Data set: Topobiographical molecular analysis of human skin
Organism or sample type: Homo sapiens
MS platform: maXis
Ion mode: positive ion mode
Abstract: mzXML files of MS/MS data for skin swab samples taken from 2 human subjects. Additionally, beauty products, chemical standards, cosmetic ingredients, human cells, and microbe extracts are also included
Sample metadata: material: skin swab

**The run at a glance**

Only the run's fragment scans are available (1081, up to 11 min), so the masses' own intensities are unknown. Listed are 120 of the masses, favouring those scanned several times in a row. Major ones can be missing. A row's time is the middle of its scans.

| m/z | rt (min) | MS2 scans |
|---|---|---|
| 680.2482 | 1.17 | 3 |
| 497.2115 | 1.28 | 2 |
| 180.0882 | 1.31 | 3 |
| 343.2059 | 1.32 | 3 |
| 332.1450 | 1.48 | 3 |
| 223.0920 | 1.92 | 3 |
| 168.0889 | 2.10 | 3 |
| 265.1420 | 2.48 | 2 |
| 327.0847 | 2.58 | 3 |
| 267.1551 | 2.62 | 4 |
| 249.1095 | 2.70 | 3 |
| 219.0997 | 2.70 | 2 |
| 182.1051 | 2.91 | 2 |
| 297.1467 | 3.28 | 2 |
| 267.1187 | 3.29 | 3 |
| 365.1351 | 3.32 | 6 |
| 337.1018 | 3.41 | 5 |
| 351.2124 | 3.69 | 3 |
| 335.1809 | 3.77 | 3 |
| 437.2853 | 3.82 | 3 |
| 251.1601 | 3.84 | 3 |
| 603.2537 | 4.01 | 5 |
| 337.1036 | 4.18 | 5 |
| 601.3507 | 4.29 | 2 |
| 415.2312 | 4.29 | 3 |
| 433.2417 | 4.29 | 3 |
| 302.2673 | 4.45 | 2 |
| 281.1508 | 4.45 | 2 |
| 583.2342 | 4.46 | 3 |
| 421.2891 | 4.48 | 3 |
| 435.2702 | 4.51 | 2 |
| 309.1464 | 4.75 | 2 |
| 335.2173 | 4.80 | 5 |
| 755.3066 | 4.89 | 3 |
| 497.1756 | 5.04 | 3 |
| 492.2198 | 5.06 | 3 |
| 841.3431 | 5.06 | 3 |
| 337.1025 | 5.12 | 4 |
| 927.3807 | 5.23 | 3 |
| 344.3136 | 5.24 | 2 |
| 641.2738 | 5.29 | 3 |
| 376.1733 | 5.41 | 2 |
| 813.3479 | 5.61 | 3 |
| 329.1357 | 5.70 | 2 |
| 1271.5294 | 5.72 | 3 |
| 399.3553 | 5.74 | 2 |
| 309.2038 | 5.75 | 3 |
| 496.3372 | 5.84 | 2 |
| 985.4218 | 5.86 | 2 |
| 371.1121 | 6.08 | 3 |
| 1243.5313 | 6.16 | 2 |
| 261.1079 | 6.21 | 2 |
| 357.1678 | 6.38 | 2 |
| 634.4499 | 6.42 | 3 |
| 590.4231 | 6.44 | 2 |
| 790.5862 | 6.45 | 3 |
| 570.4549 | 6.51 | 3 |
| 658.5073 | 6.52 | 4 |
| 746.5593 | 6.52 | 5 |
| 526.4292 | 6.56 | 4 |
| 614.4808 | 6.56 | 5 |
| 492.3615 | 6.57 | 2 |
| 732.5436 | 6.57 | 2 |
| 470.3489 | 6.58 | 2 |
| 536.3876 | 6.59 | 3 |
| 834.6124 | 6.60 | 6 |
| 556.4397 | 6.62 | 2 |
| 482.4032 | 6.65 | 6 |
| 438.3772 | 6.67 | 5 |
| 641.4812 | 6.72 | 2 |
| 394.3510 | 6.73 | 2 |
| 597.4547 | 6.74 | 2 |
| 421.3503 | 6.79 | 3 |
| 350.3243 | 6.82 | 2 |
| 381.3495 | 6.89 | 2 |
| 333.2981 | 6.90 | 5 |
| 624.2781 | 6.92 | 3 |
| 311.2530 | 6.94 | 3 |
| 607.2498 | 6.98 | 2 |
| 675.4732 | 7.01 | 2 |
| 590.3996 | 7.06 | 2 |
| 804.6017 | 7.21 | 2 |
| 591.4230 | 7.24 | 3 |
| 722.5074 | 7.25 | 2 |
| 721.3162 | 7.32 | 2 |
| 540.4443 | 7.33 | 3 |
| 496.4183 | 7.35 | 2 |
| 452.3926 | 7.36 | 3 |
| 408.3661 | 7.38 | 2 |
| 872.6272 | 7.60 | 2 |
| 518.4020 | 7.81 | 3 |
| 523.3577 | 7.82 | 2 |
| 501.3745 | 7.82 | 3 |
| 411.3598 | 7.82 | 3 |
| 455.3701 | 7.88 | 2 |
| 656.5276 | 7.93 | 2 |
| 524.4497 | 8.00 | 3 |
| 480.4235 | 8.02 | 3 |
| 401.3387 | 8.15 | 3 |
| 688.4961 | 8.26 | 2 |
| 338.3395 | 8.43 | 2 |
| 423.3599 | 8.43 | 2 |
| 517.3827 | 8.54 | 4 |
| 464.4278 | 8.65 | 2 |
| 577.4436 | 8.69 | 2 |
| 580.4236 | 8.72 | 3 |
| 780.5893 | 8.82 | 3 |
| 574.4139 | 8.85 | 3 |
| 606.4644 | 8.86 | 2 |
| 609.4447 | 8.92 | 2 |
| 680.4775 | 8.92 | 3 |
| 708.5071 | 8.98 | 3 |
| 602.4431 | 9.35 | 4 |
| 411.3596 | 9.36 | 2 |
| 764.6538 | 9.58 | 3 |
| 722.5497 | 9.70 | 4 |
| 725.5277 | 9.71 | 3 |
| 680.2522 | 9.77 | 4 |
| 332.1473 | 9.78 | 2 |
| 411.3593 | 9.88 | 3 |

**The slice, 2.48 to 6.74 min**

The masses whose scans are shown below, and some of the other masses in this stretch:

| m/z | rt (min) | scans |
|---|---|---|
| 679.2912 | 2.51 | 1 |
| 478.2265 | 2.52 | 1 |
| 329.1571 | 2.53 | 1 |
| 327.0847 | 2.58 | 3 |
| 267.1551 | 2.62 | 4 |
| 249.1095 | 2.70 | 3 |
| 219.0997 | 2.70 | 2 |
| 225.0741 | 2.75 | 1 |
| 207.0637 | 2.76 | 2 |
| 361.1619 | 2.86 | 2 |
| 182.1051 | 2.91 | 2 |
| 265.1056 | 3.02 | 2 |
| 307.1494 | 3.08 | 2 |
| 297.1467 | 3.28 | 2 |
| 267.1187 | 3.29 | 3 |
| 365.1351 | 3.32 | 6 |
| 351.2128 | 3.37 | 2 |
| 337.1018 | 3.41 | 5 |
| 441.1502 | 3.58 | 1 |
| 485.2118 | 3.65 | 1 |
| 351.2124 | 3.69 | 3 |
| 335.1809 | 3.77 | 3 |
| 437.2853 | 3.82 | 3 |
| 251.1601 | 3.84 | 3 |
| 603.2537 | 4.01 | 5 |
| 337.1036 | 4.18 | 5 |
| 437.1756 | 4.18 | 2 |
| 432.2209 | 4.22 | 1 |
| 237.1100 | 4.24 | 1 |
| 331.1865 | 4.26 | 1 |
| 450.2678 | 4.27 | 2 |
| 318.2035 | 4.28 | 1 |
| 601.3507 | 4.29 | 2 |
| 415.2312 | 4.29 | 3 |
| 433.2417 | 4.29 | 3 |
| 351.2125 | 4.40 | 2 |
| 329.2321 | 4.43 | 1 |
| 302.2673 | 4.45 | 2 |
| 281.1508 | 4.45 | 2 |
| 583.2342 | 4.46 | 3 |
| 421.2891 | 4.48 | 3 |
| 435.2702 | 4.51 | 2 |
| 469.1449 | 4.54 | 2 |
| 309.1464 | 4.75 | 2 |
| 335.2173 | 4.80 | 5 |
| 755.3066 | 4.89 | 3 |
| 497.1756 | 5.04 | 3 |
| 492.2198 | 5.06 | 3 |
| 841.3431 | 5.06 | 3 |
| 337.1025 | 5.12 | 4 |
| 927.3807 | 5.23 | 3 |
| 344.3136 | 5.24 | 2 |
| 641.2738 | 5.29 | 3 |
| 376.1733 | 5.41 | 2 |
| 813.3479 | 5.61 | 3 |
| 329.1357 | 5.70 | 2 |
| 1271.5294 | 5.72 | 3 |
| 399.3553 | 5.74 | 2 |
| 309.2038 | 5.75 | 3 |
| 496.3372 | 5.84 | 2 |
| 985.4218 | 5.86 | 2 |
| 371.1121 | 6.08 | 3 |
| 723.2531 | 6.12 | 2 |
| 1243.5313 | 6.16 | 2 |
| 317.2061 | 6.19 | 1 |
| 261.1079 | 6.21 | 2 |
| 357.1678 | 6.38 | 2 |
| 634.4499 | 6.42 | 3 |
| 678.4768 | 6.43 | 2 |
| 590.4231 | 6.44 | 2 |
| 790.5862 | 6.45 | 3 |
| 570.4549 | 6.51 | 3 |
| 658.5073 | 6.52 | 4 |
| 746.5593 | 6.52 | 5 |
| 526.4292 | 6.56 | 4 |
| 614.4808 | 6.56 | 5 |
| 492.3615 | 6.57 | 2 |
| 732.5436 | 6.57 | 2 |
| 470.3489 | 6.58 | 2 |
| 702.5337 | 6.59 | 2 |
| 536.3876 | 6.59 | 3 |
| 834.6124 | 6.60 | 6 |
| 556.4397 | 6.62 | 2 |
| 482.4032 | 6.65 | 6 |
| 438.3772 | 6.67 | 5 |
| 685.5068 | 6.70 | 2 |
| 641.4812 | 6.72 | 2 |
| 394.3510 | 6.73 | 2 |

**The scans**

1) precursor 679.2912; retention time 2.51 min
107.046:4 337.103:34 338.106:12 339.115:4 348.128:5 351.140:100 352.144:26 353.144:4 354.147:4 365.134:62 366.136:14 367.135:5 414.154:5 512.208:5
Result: C32H48NaO14+; most likely C16H24O7 as [2M+Na]+. No structure assigned. This ion alone may not settle the call. (p = 0.93).
Assigned peaks: 107.046 C5H8NaO+

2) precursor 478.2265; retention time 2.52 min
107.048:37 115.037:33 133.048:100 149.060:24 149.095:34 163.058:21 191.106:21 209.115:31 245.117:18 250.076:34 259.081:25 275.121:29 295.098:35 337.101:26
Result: Ion formula C21H36NO11+; adduct and structure open. (p = 1.00). Likely class: Fatty Acyls.
Assigned peaks: 107.048 C7H7O+; 115.037 C5H7O3+; 133.048 C5H9O4+; 149.060 C9H9O2+; 149.095 C10H13O+; 163.058 C6H11O5+; 191.106 C12H15O2+; 209.115 C12H17O3+; 245.117 C15H17O3+; 259.081 C11H15O7+; 295.098 C11H19O9+

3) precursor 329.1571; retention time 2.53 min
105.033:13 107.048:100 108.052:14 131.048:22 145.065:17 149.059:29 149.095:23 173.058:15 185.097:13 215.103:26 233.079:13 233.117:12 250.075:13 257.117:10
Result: Appears at about the same time as scan 1, and the two masses fit one molecule, C16H24O7, as [2M+Na]+ there and [M+H]+ here. So this ion is probably C16H25O7+.
Assigned peaks: 105.033 C7H5O+; 107.048 C7H7O+; 131.048 C9H7O+; 145.065 C10H9O+; 149.059 C9H9O2+; 149.095 C10H13O+; 173.058 C11H9O2+; 185.097 C13H13O+; 215.103 C14H15O2+; 233.079 C13H13O4+; 233.117 C14H17O3+; 257.117 C16H17O3+
Ranked candidates for C16H24O7 [M+H]+: Rhododendrin, CC(CCc1ccc(O)cc1)OC1OC(CO)C(O)C(O)C1O (47%); CC(O)CCc1ccc(OC2OC(CO)C(O)C(O)C2O)cc1 (10%); other (43%)

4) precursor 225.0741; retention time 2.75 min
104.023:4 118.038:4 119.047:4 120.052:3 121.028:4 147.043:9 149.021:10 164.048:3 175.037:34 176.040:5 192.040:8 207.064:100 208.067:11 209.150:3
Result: [M+H]+ of C11H12O5, probably Sinapic acid, COc1cc(C=CC(=O)O)cc(OC)c1O. (p = 0.89). Likely class: Cinnamic acids and derivatives.
Assigned peaks: 119.047 C8H7O+; 121.028 C7H5O2+; 147.043 C9H7O2+ coumaroyl acylium; 149.021 C8H5O3+ loss of C3H8O2; 175.037 C10H7O3+; 207.064 C11H11O4+ loss of H2O
Ranked candidates for C11H12O5 [M+H]+: Sinapic acid, COc1cc(C=CC(=O)O)cc(OC)c1O (89%); other (11%)

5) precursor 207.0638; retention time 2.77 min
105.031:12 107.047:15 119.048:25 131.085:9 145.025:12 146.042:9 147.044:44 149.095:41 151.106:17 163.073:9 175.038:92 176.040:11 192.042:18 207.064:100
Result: Comes out with scan 4, and together they fit one molecule, C11H12O5, as [M+H]+ there and [M+H-H2O]+ here. The ion is then C11H11O4+.
Assigned peaks: 105.031 C7H5O+; 107.047 C7H7O+; 119.048 C8H7O+ loss of C3H4O3; 147.044 C9H7O2+ loss of C2H4O2; 163.073 C10H11O2+ loss of CO2; 175.038 C10H7O3+ loss of CH4O; 207.064 C11H11O4+ precursor

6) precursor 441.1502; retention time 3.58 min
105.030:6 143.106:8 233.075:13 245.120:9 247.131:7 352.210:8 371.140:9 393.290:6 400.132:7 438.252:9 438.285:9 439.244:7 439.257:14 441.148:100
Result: Ion formula C22H26NaO8+; adduct and structure open. This ion alone may not settle the call.

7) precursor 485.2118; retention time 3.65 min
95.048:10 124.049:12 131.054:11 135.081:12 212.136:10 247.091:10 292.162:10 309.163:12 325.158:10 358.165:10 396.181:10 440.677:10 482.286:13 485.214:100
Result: C25H34NaO8+; most likely C25H34O8 as [M+Na]+. No structure assigned. This ion alone may not settle the call. (p = 0.82).
Assigned peaks: 95.048 C6H7O+; 135.081 C9H11O+; 247.091 C12H16NaO4+; 485.214 C25H34NaO8+ precursor

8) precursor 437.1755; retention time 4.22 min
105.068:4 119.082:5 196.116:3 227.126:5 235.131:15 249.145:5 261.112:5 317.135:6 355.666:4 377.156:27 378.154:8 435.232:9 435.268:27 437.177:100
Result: Ion formula probably C20H30NaO9+. A better scan would help confirm this. (p = 0.74).
Assigned peaks: 261.112 C15H17O4+; 437.177 C20H30NaO9+ precursor

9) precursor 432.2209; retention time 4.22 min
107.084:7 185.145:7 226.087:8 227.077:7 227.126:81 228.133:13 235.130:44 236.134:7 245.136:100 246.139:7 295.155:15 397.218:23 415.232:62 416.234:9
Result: C20H34NO9+; most likely C20H30O9 as [M+NH4]+. No structure assigned. A better scan would help confirm this. (p = 0.83).
Assigned peaks: 107.084 C8H11+; 226.087 C14H12NO2+; 227.126 C12H19O4+; 235.130 C14H19O3+; 245.136 C12H21O5+
Ranked candidates for C20H30O9 [M+NH4]+: C=C(CCOC(C)=O)CC1CC(OC(C)=O)C(OC(C)=O)C(CCOC(C)=O)O1 (11%); other (89%)

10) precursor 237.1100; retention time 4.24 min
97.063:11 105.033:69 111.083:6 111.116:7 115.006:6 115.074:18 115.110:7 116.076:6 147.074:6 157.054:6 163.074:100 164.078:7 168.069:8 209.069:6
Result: Ion formula probably C13H17O4+. (p = 0.58).
Assigned peaks: 97.063 C6H9O+; 105.033 C7H5O+; 115.074 C6H11O2+; 163.074 C10H11O2+ loss of C3H6O2
Ranked candidates for C13H16O4 [M+H]+: CC(=O)COCC(C)OC(=O)c1ccccc1 (in silico) (11%); other (89%)

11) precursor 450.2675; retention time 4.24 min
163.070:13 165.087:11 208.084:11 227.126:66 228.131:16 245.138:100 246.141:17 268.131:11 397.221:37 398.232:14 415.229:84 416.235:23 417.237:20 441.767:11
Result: Ion formula probably C21H40NO9+.
Assigned peaks: 227.126 C12H19O4+; 245.138 C12H21O5+; 397.221 C21H33O7+ loss of 2 H2O + NH3; 398.232 C17H36NO9+ loss of C4H4; 415.229 C21H35O8+ loss of H2O + NH3

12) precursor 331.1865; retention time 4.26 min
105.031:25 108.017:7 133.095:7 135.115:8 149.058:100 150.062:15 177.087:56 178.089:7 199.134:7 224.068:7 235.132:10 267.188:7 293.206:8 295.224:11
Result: Ion formula probably C18H28NaO4+. A better scan would help confirm this. (p = 0.87).
Assigned peaks: 149.058 C9H9O2+; 177.087 C9H14NaO2+

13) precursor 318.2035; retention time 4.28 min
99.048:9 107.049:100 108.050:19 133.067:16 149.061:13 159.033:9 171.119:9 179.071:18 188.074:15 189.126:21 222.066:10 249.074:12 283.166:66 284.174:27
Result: Ion formula probably C19H28NO3+. (p = 0.61).
Assigned peaks: 107.049 C7H7O+; 179.071 C10H11O3+; 189.126 C13H17O+; 283.166 C19H23O2+ loss of H2O + NH3

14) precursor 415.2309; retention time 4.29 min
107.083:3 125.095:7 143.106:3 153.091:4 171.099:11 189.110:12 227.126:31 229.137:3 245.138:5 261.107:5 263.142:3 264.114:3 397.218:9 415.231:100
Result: Ion formula probably C21H35O8+.
Assigned peaks: 107.083 C8H11+; 125.095 C8H13O+; 143.106 C8H15O2+; 153.091 C9H13O2+; 171.099 C9H15O3+; 189.110 C9H17O4+; 227.126 C12H19O4+; 245.138 C12H21O5+; 397.218 C21H33O7+ loss of H2O; 415.231 C21H35O8+ precursor

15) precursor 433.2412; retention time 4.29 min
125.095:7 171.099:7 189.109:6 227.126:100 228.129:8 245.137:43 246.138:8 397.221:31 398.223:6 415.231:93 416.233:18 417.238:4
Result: Ion formula probably C21H37O9+.
Assigned peaks: 125.095 C8H13O+; 171.099 C9H15O3+; 189.109 C9H17O4+; 227.126 C12H19O4+; 245.137 C12H21O5+; 397.221 C21H33O7+ loss of 2 H2O; 415.231 C21H35O8+ loss of H2O

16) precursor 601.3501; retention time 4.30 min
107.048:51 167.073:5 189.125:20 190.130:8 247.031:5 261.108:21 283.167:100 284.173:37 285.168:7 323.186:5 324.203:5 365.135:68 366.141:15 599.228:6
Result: Ion formula probably C38H49O6+. (p = 0.78).
Assigned peaks: 107.048 C7H7O+; 189.125 C13H17O+; 261.108 C15H17O4+; 283.167 C19H23O2+; 285.168 C15H25O5+; 323.186 C18H27O5+; 365.135 C22H21O5+

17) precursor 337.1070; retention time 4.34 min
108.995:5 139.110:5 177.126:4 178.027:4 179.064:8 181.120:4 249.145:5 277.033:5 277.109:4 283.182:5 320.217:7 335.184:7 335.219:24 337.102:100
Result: Ion formula probably C18H18NaO5+. This ion alone may not settle the call.

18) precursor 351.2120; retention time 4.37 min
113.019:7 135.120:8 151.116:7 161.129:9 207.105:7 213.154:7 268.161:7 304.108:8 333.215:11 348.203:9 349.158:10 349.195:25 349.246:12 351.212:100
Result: Ion formula probably C18H32NaO5+. This ion alone may not settle the call.

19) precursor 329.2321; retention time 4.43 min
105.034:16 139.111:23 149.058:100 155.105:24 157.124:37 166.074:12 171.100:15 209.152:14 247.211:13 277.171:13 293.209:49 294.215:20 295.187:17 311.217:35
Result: Ion formula probably C18H33O5+. (p = 0.59).
Assigned peaks: 105.034 C7H5O+; 139.111 C9H15O+; 149.058 C9H9O2+; 155.105 C9H15O2+; 171.100 C9H15O3+; 209.152 C13H21O2+; 293.209 C18H29O3+ loss of 2 H2O; 295.187 C17H27O4+; 311.217 C18H31O4+ loss of H2O

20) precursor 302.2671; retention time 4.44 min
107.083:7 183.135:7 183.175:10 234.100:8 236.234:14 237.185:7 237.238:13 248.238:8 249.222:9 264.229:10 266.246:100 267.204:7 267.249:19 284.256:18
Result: Ion formula probably C17H36NO3+. A better scan would help confirm this. (p = 0.78).
Assigned peaks: 107.083 C8H11+; 183.175 C12H23O+; 236.234 C16H30N+; 248.238 C17H30N+ loss of 3 H2O; 249.222 C17H29O+ loss of 2 H2O + NH3; 266.246 C17H32NO+ loss of 2 H2O; 284.256 C17H34NO2+ loss of H2O

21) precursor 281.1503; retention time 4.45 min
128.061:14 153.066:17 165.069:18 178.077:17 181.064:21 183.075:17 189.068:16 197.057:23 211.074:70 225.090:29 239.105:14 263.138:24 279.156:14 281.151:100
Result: Ion formula probably C19H21O2+. A better scan would help confirm this. (p = 0.79).
Assigned peaks: 165.069 C13H9+; 181.064 C13H9O+; 197.057 C13H9O2+ loss of C6H12; 211.074 C14H11O2+ loss of C5H10; 225.090 C15H13O2+ loss of C4H8; 239.105 C16H15O2+ loss of C3H6; 281.151 C19H21O2+ precursor
Ranked candidates for C19H20O2 [M+H]+: 4-O-Methylhonokiol, C=CCc1ccc(O)c(-c2ccc(OC)c(CC=C)c2)c1 (23%); 2-(2-methoxy-5-prop-2-enylphenyl)-4-prop-2-enylphenol, C=CCc1ccc(O)c(-c2cc(CC=C)ccc2OC)c1 (3%); 2-(4-methoxy-3-prop-2-enylphenyl)-6-prop-2-enylphenol, C=CCc1cc(-c2cccc(CC=C)c2O)ccc1OC (3%); [1,1'-Biphenyl]-4-ol, 2'-methoxy-3,5'-di-2-propenyl-, C=CCc1ccc(OC)c(-c2ccc(O)c(CC=C)c2)c1 (3%); other (68%)

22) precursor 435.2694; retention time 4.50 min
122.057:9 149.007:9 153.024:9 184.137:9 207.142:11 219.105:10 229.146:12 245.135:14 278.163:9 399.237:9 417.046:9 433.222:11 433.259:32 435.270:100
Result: Ion formula probably C23H40NaO6+. This ion alone may not settle the call.

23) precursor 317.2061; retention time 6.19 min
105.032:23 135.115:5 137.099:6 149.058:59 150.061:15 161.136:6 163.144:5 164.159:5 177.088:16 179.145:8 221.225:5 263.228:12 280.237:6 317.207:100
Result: Ion formula C18H30NaO3+; adduct and structure open. This ion alone may not settle the call. (p = 0.92).
Assigned peaks: 177.088 C9H14NaO2+; 317.207 C18H30NaO3+ precursor

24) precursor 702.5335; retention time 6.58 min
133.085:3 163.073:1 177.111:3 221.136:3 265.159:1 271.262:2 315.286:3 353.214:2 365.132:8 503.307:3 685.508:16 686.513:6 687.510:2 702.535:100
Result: C35H76NO12+; most likely C35H72O12 as [M+NH4]+. No structure assigned. (p = 0.91).
Assigned peaks: 133.085 C6H13O3+; 163.073 C10H11O2+; 177.111 C8H17O4+; 221.136 C10H21O5+; 265.159 C19H21O+; 271.262 C17H35O2+; 315.286 C19H39O3+; 353.214 C16H33O8+; 503.307 C22H47O12+; 685.508 C35H73O12+ loss of NH3; 702.535 C35H76NO12+ precursor

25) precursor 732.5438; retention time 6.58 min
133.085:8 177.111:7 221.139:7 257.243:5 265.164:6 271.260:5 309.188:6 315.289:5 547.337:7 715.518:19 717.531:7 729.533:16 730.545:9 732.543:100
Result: Ion formula probably C36H78NO13+. (p = 0.75).
Assigned peaks: 133.085 C6H13O3+; 177.111 C8H17O4+; 221.139 C10H21O5+; 265.164 C12H25O6+; 271.260 C17H35O2+; 309.188 C14H29O7+; 315.289 C19H39O3+; 715.518 C36H75O13+ loss of NH3; 732.543 C36H78NO13+ precursor

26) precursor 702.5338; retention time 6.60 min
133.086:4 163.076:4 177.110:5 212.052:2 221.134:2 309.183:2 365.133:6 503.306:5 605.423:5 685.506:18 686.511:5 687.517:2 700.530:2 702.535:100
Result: C35H76NO12+; most likely C35H72O12 as [M+NH4]+. No structure assigned. (p = 0.89). Likely class: Organooxygen compounds.
Assigned peaks: 133.086 C6H13O3+; 163.076 C10H11O2+; 177.110 C8H17O4+; 212.052 C9H10NO5+; 221.134 C17H17+; 309.183 C21H25O2+; 503.306 C22H47O12+; 685.506 C35H73O12+ loss of NH3

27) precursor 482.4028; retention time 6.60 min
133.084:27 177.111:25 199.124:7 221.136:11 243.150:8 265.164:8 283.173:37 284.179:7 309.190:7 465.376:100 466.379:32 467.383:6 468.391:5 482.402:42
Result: C25H56NO7+; most likely C25H52O7 as [M+NH4]+. No structure assigned. (p = 0.86). Likely class: Organooxygen compounds.
Assigned peaks: 265.164 C12H25O6+; 283.173 C12H27O7+; 465.376 C25H53O7+ loss of NH3; 482.402 C25H56NO7+ precursor
Ranked candidates for C25H52O7 [M+NH4]+: CCCCCCCCCCCCCOCCOCCOCCOCCOCCOCCO (33%); CC(C)CCCCCCCCCCOCCOCCOCCOCCOCCOCCO (15%); other (52%)

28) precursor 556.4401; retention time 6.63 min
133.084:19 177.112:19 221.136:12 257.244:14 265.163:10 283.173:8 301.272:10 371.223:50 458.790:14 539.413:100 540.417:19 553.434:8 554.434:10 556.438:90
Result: Tentatively Octaethylene glycol monododecyl ether, CCCCCCCCCCCCOCCOCCOCCOCCOCCOCCOCCOCCO or a related isomer (C28H58O9, [M+NH4]+). (p = 0.58). Likely class: Organooxygen compounds.
Assigned peaks: 133.084 C6H13O3+; 177.112 C8H17O4+; 221.136 C10H21O5+; 257.244 C16H33O2+; 265.163 C12H25O6+; 283.173 C12H27O7+; 301.272 C18H37O3+; 371.223 C16H35O9+; 539.413 C28H59O9+ loss of NH3

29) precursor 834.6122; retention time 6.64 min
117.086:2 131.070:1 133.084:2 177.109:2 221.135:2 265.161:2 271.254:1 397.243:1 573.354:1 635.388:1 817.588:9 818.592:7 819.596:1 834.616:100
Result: Ion formula probably C41H88NO15+. A better scan would help confirm this.

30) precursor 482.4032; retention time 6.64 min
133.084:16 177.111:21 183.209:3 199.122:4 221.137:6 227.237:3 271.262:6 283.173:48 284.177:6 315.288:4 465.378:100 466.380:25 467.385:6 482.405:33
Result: C25H56NO7+; most likely C25H52O7 as [M+NH4]+. No structure assigned. (p = 0.87). Likely class: Organooxygen compounds.
Assigned peaks: 283.173 C12H27O7+; 465.378 C25H53O7+ loss of NH3; 482.405 C25H56NO7+ precursor
Ranked candidates for C25H52O7 [M+NH4]+: CCCCCCCCCCCCCOCCOCCOCCOCCOCCOCCO (33%); CC(C)CCCCCCCCCCOCCOCCOCCOCCOCCOCCO (15%); other (52%)

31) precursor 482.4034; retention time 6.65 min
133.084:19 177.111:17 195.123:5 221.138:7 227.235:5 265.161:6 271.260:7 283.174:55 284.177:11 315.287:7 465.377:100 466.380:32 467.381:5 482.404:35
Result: C25H56NO7+; most likely C25H52O7 as [M+NH4]+. No structure assigned. (p = 0.88). Likely class: Organooxygen compounds.
Assigned peaks: 195.123 C8H19O5+; 227.235 C15H31O+; 265.161 C12H25O6+; 283.174 C12H27O7+; 465.377 C25H53O7+ loss of NH3; 482.404 C25H56NO7+ precursor
Ranked candidates for C25H52O7 [M+NH4]+: CCCCCCCCCCCCCOCCOCCOCCOCCOCCOCCO (33%); CC(C)CCCCCCCCCCOCCOCCOCCOCCOCCOCCO (15%); other (52%)

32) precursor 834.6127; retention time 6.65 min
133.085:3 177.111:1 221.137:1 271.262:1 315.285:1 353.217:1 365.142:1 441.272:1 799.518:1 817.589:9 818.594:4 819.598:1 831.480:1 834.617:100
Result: C41H88NO15+; most likely C41H84O15 as [M+NH4]+. No structure assigned. (p = 0.78). Likely class: Organooxygen compounds. A better scan would help confirm this.
Assigned peaks: 133.085 C6H13O3+; 177.111 C8H17O4+; 221.137 C10H21O5+; 271.262 C17H35O2+; 315.285 C19H39O3+; 353.217 C16H33O8+; 365.142 C15H25O10+; 817.589 C41H85O15+ loss of NH3; 834.617 C41H88NO15+ precursor
Ranked candidates for C41H84O15 [M+NH4]+: CCCCCCCCCCCCCOCCOCCOCCOCCOCCOCCOCCOCCOCCOCCOCCOCCOCCOCCO (13%); CC(C)CCCCCCCCCCOCCOCCOCCOCCOCCOCCOCCOCCOCCOCCOCCOCCOCCOCCO (4%); other (83%)

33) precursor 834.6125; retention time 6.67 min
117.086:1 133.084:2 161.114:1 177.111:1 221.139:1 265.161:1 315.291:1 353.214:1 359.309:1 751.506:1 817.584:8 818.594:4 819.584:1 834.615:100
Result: C41H88NO15+; most likely C41H84O15 as [M+NH4]+. No structure assigned. (p = 0.77). Likely class: Organooxygen compounds. A better scan would help confirm this.
Assigned peaks: 133.084 C6H13O3+; 161.114 C8H17O3+; 177.111 C8H17O4+; 221.139 C10H21O5+; 265.161 C12H25O6+; 353.214 C16H33O8+; 817.584 C41H85O15+ loss of NH3; 834.615 C41H88NO15+ precursor
Ranked candidates for C41H84O15 [M+NH4]+: CCCCCCCCCCCCCOCCOCCOCCOCCOCCOCCOCCOCCOCCOCCOCCOCCOCCOCCO (13%); CC(C)CCCCCCCCCCOCCOCCOCCOCCOCCOCCOCCOCCOCCOCCOCCOCCOCCOCCO (4%); other (83%)

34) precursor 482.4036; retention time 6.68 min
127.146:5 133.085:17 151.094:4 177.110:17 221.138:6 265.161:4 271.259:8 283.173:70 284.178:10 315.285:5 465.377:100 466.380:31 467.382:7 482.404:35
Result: C25H56NO7+; most likely C25H52O7 as [M+NH4]+. No structure assigned. (p = 0.87). Likely class: Organooxygen compounds.
Assigned peaks: 127.146 C9H19+; 151.094 C6H15O4+; 283.173 C12H27O7+; 465.377 C25H53O7+ loss of NH3; 482.404 C25H56NO7+ precursor
Ranked candidates for C25H52O7 [M+NH4]+: CCCCCCCCCCCCCOCCOCCOCCOCCOCCOCCO (33%); CC(C)CCCCCCCCCCOCCOCCOCCOCCOCCOCCO (15%); other (52%)

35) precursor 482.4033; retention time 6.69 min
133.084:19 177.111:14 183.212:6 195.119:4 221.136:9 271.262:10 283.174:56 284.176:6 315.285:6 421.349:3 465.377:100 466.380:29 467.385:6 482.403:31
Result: C25H56NO7+; most likely C25H52O7 as [M+NH4]+. No structure assigned. (p = 0.88). Likely class: Organooxygen compounds.
Assigned peaks: 183.212 C13H27+; 283.174 C12H27O7+; 465.377 C25H53O7+ loss of NH3; 482.403 C25H56NO7+ precursor
Ranked candidates for C25H52O7 [M+NH4]+: CCCCCCCCCCCCCOCCOCCOCCOCCOCCOCCO (33%); CC(C)CCCCCCCCCCOCCOCCOCCOCCOCCOCCO (15%); other (52%)

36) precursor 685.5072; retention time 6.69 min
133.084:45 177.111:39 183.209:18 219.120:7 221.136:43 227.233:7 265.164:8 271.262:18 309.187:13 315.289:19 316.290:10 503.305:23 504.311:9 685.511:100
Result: Ion formula probably C35H73O12+. (p = 0.54).
Assigned peaks: 133.084 C6H13O3+; 177.111 C8H17O4+; 183.209 C13H27+; 219.120 C10H19O5+; 221.136 C10H21O5+; 227.233 C15H31O+; 265.164 C12H25O6+; 271.262 C17H35O2+; 309.187 C14H29O7+; 315.289 C19H39O3+; 503.305 C22H47O12+; 685.511 C35H73O12+ precursor
Ranked candidates for C35H72O12 [M+H]+: CCCCCCCCCCCCCOCCOCCOCCOCCOCCOCCOCCOCCOCCOCCOCCO (41%); other (59%)

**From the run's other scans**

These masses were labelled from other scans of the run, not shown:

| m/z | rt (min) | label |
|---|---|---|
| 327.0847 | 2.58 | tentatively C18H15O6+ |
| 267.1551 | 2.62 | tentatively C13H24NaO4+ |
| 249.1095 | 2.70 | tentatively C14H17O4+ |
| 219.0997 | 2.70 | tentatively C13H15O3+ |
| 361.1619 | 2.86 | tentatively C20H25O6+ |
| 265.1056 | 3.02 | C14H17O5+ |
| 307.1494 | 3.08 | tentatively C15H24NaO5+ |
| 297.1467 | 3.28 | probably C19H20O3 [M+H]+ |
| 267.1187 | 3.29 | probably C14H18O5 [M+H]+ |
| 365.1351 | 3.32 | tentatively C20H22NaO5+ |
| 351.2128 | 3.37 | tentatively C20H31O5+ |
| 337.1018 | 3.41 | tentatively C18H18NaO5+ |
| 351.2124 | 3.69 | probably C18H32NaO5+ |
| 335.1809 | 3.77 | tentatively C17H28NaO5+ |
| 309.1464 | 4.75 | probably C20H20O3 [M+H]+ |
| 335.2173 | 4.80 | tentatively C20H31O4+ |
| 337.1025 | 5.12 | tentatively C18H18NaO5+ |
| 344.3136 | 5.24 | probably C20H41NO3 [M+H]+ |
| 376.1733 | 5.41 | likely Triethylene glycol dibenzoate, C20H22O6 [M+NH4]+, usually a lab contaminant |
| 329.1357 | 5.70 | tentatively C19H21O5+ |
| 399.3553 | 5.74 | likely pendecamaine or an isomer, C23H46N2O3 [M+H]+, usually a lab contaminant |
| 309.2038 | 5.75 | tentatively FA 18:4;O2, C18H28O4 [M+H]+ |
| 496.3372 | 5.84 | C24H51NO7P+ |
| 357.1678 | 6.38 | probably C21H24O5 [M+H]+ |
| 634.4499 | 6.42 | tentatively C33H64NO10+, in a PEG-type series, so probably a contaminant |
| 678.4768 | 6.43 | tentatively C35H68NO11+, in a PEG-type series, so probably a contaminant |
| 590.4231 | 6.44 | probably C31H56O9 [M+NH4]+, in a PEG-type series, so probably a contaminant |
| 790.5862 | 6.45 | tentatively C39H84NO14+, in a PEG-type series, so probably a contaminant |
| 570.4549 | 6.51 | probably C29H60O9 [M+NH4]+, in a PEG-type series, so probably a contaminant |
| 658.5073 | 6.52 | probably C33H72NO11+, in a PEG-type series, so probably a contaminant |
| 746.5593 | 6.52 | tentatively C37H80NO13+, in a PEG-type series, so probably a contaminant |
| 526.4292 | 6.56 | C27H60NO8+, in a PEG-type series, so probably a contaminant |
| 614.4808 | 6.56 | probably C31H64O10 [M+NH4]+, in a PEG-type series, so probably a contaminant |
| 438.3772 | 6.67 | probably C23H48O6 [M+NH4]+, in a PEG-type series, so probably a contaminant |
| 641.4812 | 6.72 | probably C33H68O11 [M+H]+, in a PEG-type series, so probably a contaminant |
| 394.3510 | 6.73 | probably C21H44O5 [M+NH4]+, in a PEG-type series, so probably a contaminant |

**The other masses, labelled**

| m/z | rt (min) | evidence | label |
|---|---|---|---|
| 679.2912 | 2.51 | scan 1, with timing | probably [2M+Na]+ of the molecule that gives 329.1571 (C16H24O7) |
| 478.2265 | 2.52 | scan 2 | C21H36NO11+ |
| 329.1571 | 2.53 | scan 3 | probably C16H24O7 [M+H]+ |
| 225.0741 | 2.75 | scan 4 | likely Sinapic acid, C11H12O5 [M+H]+ |
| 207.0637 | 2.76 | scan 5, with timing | probably [M+H-H2O]+ of the molecule that gives 225.0741 (likely Sinapic acid) |
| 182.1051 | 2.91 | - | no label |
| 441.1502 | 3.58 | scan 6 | probably C22H26NaO8+ |
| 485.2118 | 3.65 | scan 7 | probably C25H34O8 [M+Na]+ |
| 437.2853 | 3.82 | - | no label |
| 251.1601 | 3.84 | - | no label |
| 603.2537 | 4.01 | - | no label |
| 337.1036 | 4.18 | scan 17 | tentatively C18H18NaO5+ |
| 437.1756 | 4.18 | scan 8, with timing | probably [M+Na]+ of the molecule that gives 432.2209 (C20H30O9) |
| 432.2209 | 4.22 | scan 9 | probably C20H30O9 [M+NH4]+ |
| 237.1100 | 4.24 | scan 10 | tentatively C13H17O4+ |
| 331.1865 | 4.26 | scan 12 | tentatively C18H28NaO4+ |
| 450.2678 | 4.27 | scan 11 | tentatively C21H40NO9+ |
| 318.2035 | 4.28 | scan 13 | tentatively C19H28NO3+ |
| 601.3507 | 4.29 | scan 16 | tentatively C38H49O6+ |
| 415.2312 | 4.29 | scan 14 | tentatively C21H35O8+ |
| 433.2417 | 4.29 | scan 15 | tentatively C21H37O9+ |
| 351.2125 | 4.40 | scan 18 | tentatively C18H32NaO5+ |
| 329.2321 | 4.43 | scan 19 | tentatively C18H33O5+ |
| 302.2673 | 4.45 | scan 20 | tentatively C17H36NO3+ |
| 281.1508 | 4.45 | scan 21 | tentatively C19H21O2+ |
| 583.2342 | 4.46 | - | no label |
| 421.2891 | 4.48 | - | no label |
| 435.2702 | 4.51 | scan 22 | tentatively C23H40NaO6+ |
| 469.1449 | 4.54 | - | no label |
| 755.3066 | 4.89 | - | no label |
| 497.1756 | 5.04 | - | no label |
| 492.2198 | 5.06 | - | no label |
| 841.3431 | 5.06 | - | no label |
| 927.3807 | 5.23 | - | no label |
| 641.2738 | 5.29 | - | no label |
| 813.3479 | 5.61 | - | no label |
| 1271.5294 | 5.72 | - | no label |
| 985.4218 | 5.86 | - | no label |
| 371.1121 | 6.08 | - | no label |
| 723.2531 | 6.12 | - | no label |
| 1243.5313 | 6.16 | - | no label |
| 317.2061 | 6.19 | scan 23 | probably C18H30NaO3+ |
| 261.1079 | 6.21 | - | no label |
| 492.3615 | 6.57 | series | probably a PEG-type polymer or detergent, one of a series 44.026 Da apart in neutral mass |
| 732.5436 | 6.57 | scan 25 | tentatively C36H78NO13+ |
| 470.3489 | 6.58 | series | probably a PEG-type polymer or detergent, one of a series 44.026 Da apart in neutral mass |
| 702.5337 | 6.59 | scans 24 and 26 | probably C35H72O12 [M+NH4]+, in a PEG-type series, so probably a contaminant |
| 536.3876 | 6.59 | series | probably a PEG-type polymer or detergent, one of a series 44.026 Da apart in neutral mass |
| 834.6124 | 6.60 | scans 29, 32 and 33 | probably C41H84O15 [M+NH4]+, in a PEG-type series, so probably a contaminant |
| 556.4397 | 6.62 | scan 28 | tentatively Octaethylene glycol monododecyl ether or an isomer, C28H58O9 [M+NH4]+, usually a lab contaminant |
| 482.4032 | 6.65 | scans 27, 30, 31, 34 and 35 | probably C25H52O7 [M+NH4]+, in a PEG-type series, so probably a contaminant |
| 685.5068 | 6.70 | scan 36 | tentatively C35H73O12+, in a PEG-type series, so probably a contaminant |

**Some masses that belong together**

- At 2.53 min, 2 masses probably come from one molecule, C16H24O7: 329.1571 [M+H]+ and 679.2912 [2M+Na]+.
- At 2.75 min, 2 masses probably come from one molecule, likely Sinapic acid (C11H12O5): 225.0741 [M+H]+ and 207.0637 [M+H-H2O]+.
- At 4.22 min, 2 masses probably come from one molecule, C20H30O9: 432.2209 [M+NH4]+ and 437.1756 [M+Na]+.